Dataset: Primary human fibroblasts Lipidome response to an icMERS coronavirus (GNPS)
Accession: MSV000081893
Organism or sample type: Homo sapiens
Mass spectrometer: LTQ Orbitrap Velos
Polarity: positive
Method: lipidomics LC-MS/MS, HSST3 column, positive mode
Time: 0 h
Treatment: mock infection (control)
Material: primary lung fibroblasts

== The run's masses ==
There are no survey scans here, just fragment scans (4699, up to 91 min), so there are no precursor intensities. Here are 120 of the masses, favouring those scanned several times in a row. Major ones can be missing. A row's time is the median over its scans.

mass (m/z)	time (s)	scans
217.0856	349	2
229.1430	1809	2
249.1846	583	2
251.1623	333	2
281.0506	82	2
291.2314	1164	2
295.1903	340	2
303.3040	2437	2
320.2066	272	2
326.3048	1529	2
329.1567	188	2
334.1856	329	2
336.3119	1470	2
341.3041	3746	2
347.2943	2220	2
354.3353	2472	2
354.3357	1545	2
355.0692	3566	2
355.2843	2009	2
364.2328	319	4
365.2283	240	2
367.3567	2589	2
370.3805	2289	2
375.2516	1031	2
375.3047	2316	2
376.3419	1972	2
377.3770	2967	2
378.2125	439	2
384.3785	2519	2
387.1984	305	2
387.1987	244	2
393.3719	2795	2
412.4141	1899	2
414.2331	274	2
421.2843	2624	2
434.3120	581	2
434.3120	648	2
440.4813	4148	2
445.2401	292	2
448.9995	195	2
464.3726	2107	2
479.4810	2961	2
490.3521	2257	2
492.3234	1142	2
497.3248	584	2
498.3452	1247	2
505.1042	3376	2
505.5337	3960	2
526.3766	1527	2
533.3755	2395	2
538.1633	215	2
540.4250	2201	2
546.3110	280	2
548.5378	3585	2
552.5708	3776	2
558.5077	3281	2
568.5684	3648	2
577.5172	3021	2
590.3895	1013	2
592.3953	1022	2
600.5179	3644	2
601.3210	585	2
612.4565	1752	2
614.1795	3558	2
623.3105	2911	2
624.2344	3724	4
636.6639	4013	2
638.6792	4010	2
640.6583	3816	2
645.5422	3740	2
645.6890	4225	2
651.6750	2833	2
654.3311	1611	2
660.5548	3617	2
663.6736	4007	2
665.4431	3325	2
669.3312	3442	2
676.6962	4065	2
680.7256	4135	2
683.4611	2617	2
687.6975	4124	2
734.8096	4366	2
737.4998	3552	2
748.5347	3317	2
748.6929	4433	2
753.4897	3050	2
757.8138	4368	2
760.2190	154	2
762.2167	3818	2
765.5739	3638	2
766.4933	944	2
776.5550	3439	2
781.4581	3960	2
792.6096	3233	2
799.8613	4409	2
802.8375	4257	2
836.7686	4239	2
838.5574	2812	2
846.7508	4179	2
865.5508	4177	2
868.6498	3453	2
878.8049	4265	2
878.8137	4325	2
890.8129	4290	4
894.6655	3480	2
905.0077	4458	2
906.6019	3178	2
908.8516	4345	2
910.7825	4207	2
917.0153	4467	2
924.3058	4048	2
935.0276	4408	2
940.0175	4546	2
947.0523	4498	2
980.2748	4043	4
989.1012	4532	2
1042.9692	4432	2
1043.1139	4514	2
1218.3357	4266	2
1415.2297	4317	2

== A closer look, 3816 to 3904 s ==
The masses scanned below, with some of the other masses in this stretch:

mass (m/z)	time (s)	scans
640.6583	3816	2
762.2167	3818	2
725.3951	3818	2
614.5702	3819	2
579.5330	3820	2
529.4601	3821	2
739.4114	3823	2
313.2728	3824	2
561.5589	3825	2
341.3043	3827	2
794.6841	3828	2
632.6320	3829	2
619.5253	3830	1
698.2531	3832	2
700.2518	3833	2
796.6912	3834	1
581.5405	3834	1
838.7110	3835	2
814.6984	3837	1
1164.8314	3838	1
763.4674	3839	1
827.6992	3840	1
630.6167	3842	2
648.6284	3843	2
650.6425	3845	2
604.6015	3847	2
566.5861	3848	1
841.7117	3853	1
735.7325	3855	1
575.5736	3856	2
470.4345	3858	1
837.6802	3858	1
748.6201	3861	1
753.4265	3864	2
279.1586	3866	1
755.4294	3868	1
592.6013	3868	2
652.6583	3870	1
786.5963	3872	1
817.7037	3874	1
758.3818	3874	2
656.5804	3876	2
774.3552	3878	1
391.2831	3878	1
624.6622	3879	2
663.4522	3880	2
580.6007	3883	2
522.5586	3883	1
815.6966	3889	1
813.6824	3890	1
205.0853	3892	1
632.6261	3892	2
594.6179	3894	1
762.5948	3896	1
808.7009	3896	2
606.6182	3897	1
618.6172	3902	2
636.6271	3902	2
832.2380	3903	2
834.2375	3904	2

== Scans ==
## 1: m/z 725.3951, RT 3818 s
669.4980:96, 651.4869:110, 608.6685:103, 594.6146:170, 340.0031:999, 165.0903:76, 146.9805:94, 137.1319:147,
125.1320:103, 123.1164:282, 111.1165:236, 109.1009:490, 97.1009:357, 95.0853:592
Low-mass fragments fit 137.1319 C10H17+, 125.1320 C9H17+, 123.1164 C9H15+, 111.1165 C8H15+, 109.1009 C8H13+, 97.1009 C7H13+, 95.0853 C7H11+. No confident formula. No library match.

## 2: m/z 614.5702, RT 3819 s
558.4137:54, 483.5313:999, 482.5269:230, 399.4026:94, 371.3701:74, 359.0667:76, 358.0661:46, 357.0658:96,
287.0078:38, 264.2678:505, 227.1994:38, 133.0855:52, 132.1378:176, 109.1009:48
Ion formula probably C37H76NO5+. This scan alone may not settle the call.

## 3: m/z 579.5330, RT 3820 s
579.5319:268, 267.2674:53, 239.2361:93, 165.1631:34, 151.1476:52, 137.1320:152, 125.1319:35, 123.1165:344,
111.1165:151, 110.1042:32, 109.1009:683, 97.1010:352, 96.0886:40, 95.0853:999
Ion formula probably C37H71O4+.
Annotated peaks:
- 579.5319 = precursor
- 267.2674 = C18H35O+
- 239.2361 = C16H31O+
- 151.1476 = C11H19+
- 137.1320 = C10H17+
- 123.1165 = C9H15+
- 111.1165 = C8H15+
- 109.1009 = C8H13+
- 97.1010 = C7H13+
- 95.0853 = C7H11+

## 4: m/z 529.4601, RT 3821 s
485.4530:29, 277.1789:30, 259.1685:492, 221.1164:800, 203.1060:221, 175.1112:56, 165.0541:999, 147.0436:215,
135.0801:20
[M+H]+ of C35H60O3; a weak lead is CCCCCCCCCCCCCCCCCCOC(=O)C=Cc1cc(C(C)(C)C)c(O)c(C(C)(C)C)c1 or something close to it. Class: Fatty Acyls.
Structure candidates for C35H60O3 [M+H]+, most likely first:
- CCCCCCCCCCCCCCCCCCOC(=O)C=Cc1cc(C(C)(C)C)c(O)c(C(C)(C)C)c1, p=40%
- other, p=60%
Annotated peaks:
- 259.1685 = C17H23O2+
- 221.1164 = C13H17O3+
- 203.1060 = C13H15O2+
- 175.1112 = C12H15O+
- 165.0541 = C9H9O3+
- 147.0436 = C9H7O2+

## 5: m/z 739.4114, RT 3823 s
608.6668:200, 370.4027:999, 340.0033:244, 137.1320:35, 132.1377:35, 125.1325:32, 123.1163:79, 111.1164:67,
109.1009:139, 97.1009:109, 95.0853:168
Low-mass fragments fit 123.1163 C9H15+, 111.1164 C8H15+, 109.1009 C8H13+, 97.1009 C7H13+, 95.0853 C7H11+. No confident formula. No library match.

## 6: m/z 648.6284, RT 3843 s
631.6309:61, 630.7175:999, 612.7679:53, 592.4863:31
Composition C42H82NO3+; not identified further. This scan alone may not settle the call. Some main peaks are unassigned, so the spectrum may be mixed.

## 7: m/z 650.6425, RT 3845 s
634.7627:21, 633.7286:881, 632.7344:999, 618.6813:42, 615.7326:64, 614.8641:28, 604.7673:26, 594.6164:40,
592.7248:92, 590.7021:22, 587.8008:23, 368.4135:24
Composition C42H84NO3+; not identified further. This scan alone may not settle the call. Some main peaks are unassigned, so the spectrum may be mixed.

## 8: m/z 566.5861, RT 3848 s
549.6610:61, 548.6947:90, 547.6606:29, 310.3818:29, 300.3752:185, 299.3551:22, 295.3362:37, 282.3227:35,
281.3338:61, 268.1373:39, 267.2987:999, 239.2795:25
Ion formula probably C37H76NO2+. This scan alone may not settle the call. Some main peaks are unassigned, so the spectrum may be mixed.

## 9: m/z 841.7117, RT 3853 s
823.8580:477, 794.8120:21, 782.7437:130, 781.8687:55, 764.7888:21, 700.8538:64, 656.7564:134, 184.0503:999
Ion C49H98N2O6P+, likely [M+H]+ of C49H97N2O6P; structure open. This scan alone may not settle the call.

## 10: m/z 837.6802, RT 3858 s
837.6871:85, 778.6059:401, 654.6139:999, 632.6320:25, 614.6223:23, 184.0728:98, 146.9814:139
Likely the lipid SM 42:1;O2 (C47H95N2O6P, [M+Na]+).
Annotated peaks:
- 837.6871 = precursor
- 778.6059 = C44H86NNaO6P+ (loss of C3H9N)
- 146.9814 = C2H5NaO4P+

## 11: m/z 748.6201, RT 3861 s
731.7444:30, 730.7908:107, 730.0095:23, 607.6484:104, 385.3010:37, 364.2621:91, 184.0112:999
Composition C42H87NO7P+; not identified further. This scan alone may not settle the call. Some main peaks are unassigned, so the spectrum may be mixed.

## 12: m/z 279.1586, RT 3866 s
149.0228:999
Ion formula probably C16H23O4+. This scan alone may not settle the call.
Structure candidates for C16H22O4 [M+H]+, most likely first:
- Diisobutyl phthalate, CC(C)COC(=O)c1ccccc1C(=O)OCC(C)C, p=22%
- Dibutyl phthalate, CCCCOC(=O)c1ccccc1C(=O)OCCCC, p=4%
- Octyl hydrogen phthalate, CCCCCCCCOC(=O)c1ccccc1C(=O)O, p=3%
- other, p=71%
Annotated peaks:
- 149.0228 = C8H5O3+ (loss of C8H18O)

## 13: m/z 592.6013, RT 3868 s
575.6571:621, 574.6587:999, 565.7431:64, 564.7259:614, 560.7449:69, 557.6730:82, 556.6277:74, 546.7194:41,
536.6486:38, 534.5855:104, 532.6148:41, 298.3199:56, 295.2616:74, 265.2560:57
Composition C39H78NO2+; not identified further. This scan alone may not settle the call.

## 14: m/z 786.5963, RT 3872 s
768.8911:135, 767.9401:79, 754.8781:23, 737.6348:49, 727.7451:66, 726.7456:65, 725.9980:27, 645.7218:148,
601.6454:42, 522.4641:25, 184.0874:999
Ion formula probably C44H85NO8P+. This scan alone may not settle the call.

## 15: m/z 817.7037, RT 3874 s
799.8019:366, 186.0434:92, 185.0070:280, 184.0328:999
Ion formula probably C47H96N2O6P+. What was isolated is the M+2 isotope of that ion.

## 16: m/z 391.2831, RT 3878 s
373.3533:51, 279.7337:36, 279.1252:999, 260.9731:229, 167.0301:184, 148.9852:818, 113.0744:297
Ion formula probably C24H39O4+. This scan alone may not settle the call. Some main peaks are unassigned, so the spectrum may be mixed.

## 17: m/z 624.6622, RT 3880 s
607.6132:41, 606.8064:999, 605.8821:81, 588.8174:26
Likely inorganic or metal-containing ion. This scan alone may not settle the call.

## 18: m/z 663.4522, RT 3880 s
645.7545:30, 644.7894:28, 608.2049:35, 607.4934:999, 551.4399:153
Composition C42H64O4P+; not identified further. This scan alone may not settle the call. Some main peaks are unassigned, so the spectrum may be mixed.

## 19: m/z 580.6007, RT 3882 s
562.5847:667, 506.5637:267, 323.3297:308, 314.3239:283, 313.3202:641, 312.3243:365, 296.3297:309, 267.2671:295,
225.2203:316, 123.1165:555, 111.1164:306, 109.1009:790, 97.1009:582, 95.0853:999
Low-mass fragments fit 123.1165 C9H15+, 111.1164 C8H15+, 109.1009 C8H13+, 97.1009 C7H13+, 95.0853 C7H11+. No confident formula. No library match.

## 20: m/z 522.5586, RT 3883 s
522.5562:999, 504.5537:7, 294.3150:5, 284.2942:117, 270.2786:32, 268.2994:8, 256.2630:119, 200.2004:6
[M+H]+ of C35H71NO; a weak lead is N-heptadecyloctadecanamide, CCCCCCCCCCCCCCCCCNC(=O)CCCCCCCCCCCCCCCCC or something close to it.
Structure candidates for C35H71NO [M+H]+, most likely first:
- N-heptadecyloctadecanamide, CCCCCCCCCCCCCCCCCNC(=O)CCCCCCCCCCCCCCCCC, p=23%
- CCCCCCCCCCCCCCCCCCCNC(=O)CCCCCCCCCCCCCCC (in silico), p=13%
- N-octadecylheptadecanamide, CCCCCCCCCCCCCCCCCCNC(=O)CCCCCCCCCCCCCCCC, p=3%
- other, p=61%
Annotated peaks:
- 522.5562 = precursor
- 294.3150 = C20H40N+
- 284.2942 = C18H38NO+
- 270.2786 = C17H36NO+
- 268.2994 = C18H38N+
- 256.2630 = C16H34NO+
- 200.2004 = C12H26NO+

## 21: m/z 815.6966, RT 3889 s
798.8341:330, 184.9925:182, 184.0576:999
Ion formula probably C47H96N2O6P+. This scan alone may not settle the call. Some main peaks are unassigned, so the spectrum may be mixed.

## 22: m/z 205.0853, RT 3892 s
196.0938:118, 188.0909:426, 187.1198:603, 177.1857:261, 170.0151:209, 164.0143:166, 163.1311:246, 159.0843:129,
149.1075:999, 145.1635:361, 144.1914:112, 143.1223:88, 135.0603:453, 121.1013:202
Composition C12H13O3+; not identified further. This scan alone may not settle the call. Some main peaks are unassigned, so the spectrum may be mixed.

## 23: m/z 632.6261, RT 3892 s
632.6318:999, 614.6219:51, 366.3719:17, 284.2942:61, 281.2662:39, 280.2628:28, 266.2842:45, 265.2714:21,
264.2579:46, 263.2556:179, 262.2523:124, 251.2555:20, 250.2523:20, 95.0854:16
Low-mass fragments fit 95.0854 C7H11+. No confident formula. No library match.

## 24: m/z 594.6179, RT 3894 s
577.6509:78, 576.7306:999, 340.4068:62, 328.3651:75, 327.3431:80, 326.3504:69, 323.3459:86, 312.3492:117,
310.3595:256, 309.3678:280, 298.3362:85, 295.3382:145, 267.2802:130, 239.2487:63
Ion formula probably C39H80NO2+. This scan alone may not settle the call.

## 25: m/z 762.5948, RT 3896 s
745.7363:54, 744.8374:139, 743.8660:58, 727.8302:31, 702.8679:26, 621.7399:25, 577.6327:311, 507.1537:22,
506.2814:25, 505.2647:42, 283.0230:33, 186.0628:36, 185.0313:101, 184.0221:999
Ion formula probably C42H85NO8P+. This scan alone may not settle the call.

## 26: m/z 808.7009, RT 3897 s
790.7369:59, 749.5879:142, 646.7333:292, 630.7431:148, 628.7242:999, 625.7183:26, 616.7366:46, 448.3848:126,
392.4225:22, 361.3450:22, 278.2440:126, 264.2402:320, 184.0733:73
Ion formula probably C49H94NO7+. This scan alone may not settle the call. Some main peaks are unassigned, so the spectrum may be mixed.

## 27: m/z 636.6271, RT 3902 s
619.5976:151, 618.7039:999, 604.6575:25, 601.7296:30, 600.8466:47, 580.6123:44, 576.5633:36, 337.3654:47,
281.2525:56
Composition C41H82NO3+; not identified further. This scan alone may not settle the call.

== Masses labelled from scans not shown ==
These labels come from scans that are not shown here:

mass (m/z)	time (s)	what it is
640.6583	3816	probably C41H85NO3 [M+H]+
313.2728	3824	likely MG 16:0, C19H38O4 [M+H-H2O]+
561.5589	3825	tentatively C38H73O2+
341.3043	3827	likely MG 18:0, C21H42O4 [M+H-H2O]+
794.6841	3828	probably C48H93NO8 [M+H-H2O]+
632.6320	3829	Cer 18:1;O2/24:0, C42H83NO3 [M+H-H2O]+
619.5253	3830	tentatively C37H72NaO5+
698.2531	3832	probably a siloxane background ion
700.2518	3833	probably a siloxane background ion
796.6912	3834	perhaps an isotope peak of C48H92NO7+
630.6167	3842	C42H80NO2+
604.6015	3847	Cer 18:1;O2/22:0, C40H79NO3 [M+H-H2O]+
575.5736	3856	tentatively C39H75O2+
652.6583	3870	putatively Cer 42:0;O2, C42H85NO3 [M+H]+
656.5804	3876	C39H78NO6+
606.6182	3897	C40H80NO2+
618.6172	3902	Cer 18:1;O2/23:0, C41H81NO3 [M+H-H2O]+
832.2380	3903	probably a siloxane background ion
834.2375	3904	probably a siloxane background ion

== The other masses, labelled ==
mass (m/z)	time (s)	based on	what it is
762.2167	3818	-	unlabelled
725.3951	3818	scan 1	unlabelled
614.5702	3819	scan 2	tentatively C37H76NO5+
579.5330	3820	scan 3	tentatively C37H71O4+
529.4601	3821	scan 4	tentatively CCCCCCCCCCCCCCCCCCOC(=O)C=Cc1cc(C(C)(C)C)c(O)c(C(C)(C)C)c1 or an isomer, C35H60O3 [M+H]+, usually a lab contaminant
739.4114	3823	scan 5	unlabelled
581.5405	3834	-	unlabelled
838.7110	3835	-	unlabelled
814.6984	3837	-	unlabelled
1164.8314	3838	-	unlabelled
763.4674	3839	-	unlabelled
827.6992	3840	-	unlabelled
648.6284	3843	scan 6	probably C42H82NO3+ (the spectrum may be mixed)
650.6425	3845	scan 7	probably C42H84NO3+ (the spectrum may be mixed)
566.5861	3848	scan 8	tentatively C37H76NO2+ (the spectrum may be mixed)
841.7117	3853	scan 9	probably C49H97N2O6P [M+H]+
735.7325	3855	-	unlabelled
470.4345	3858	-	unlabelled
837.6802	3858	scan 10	likely SM 42:1;O2, C47H95N2O6P [M+Na]+
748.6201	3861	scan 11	probably C42H87NO7P+ (the spectrum may be mixed)
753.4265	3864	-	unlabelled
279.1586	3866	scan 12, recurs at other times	tentatively C16H23O4+ (perhaps background, or a peak's tail)
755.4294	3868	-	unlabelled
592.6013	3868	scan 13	probably C39H78NO2+
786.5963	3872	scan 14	tentatively C44H85NO8P+
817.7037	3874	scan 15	perhaps an isotope peak of C47H96N2O6P+
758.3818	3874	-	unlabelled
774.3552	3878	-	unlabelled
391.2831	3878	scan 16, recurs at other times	tentatively C24H39O4+ (the spectrum may be mixed) (perhaps background, or a peak's tail)
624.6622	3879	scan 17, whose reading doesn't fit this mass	unlabelled
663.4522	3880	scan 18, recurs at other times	probably C42H64O4P+ (the spectrum may be mixed) (perhaps background, or a peak's tail)
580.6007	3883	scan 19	unlabelled
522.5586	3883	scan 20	tentatively N-heptadecyloctadecanamide or an isomer, C35H71NO [M+H]+, usually a lab contaminant
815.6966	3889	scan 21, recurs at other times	tentatively C47H96N2O6P+ (the spectrum may be mixed) (perhaps background, or a peak's tail)
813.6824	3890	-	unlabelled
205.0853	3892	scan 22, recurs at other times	probably C12H13O3+ (the spectrum may be mixed) (perhaps background, or a peak's tail)
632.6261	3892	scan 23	unlabelled
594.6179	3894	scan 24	tentatively C39H80NO2+
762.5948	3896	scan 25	tentatively C42H85NO8P+
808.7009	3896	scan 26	tentatively C49H94NO7+ (the spectrum may be mixed)
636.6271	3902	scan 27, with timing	probably [M+H]+ of the molecule that gives 618.6172 (Cer 18:1;O2/23:0)

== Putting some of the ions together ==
- At 3902 s, 2 masses probably come from one molecule, Cer 18:1;O2/23:0 (C41H81NO3): 618.6172 [M+H-H2O]+ and 636.6271 [M+H]+.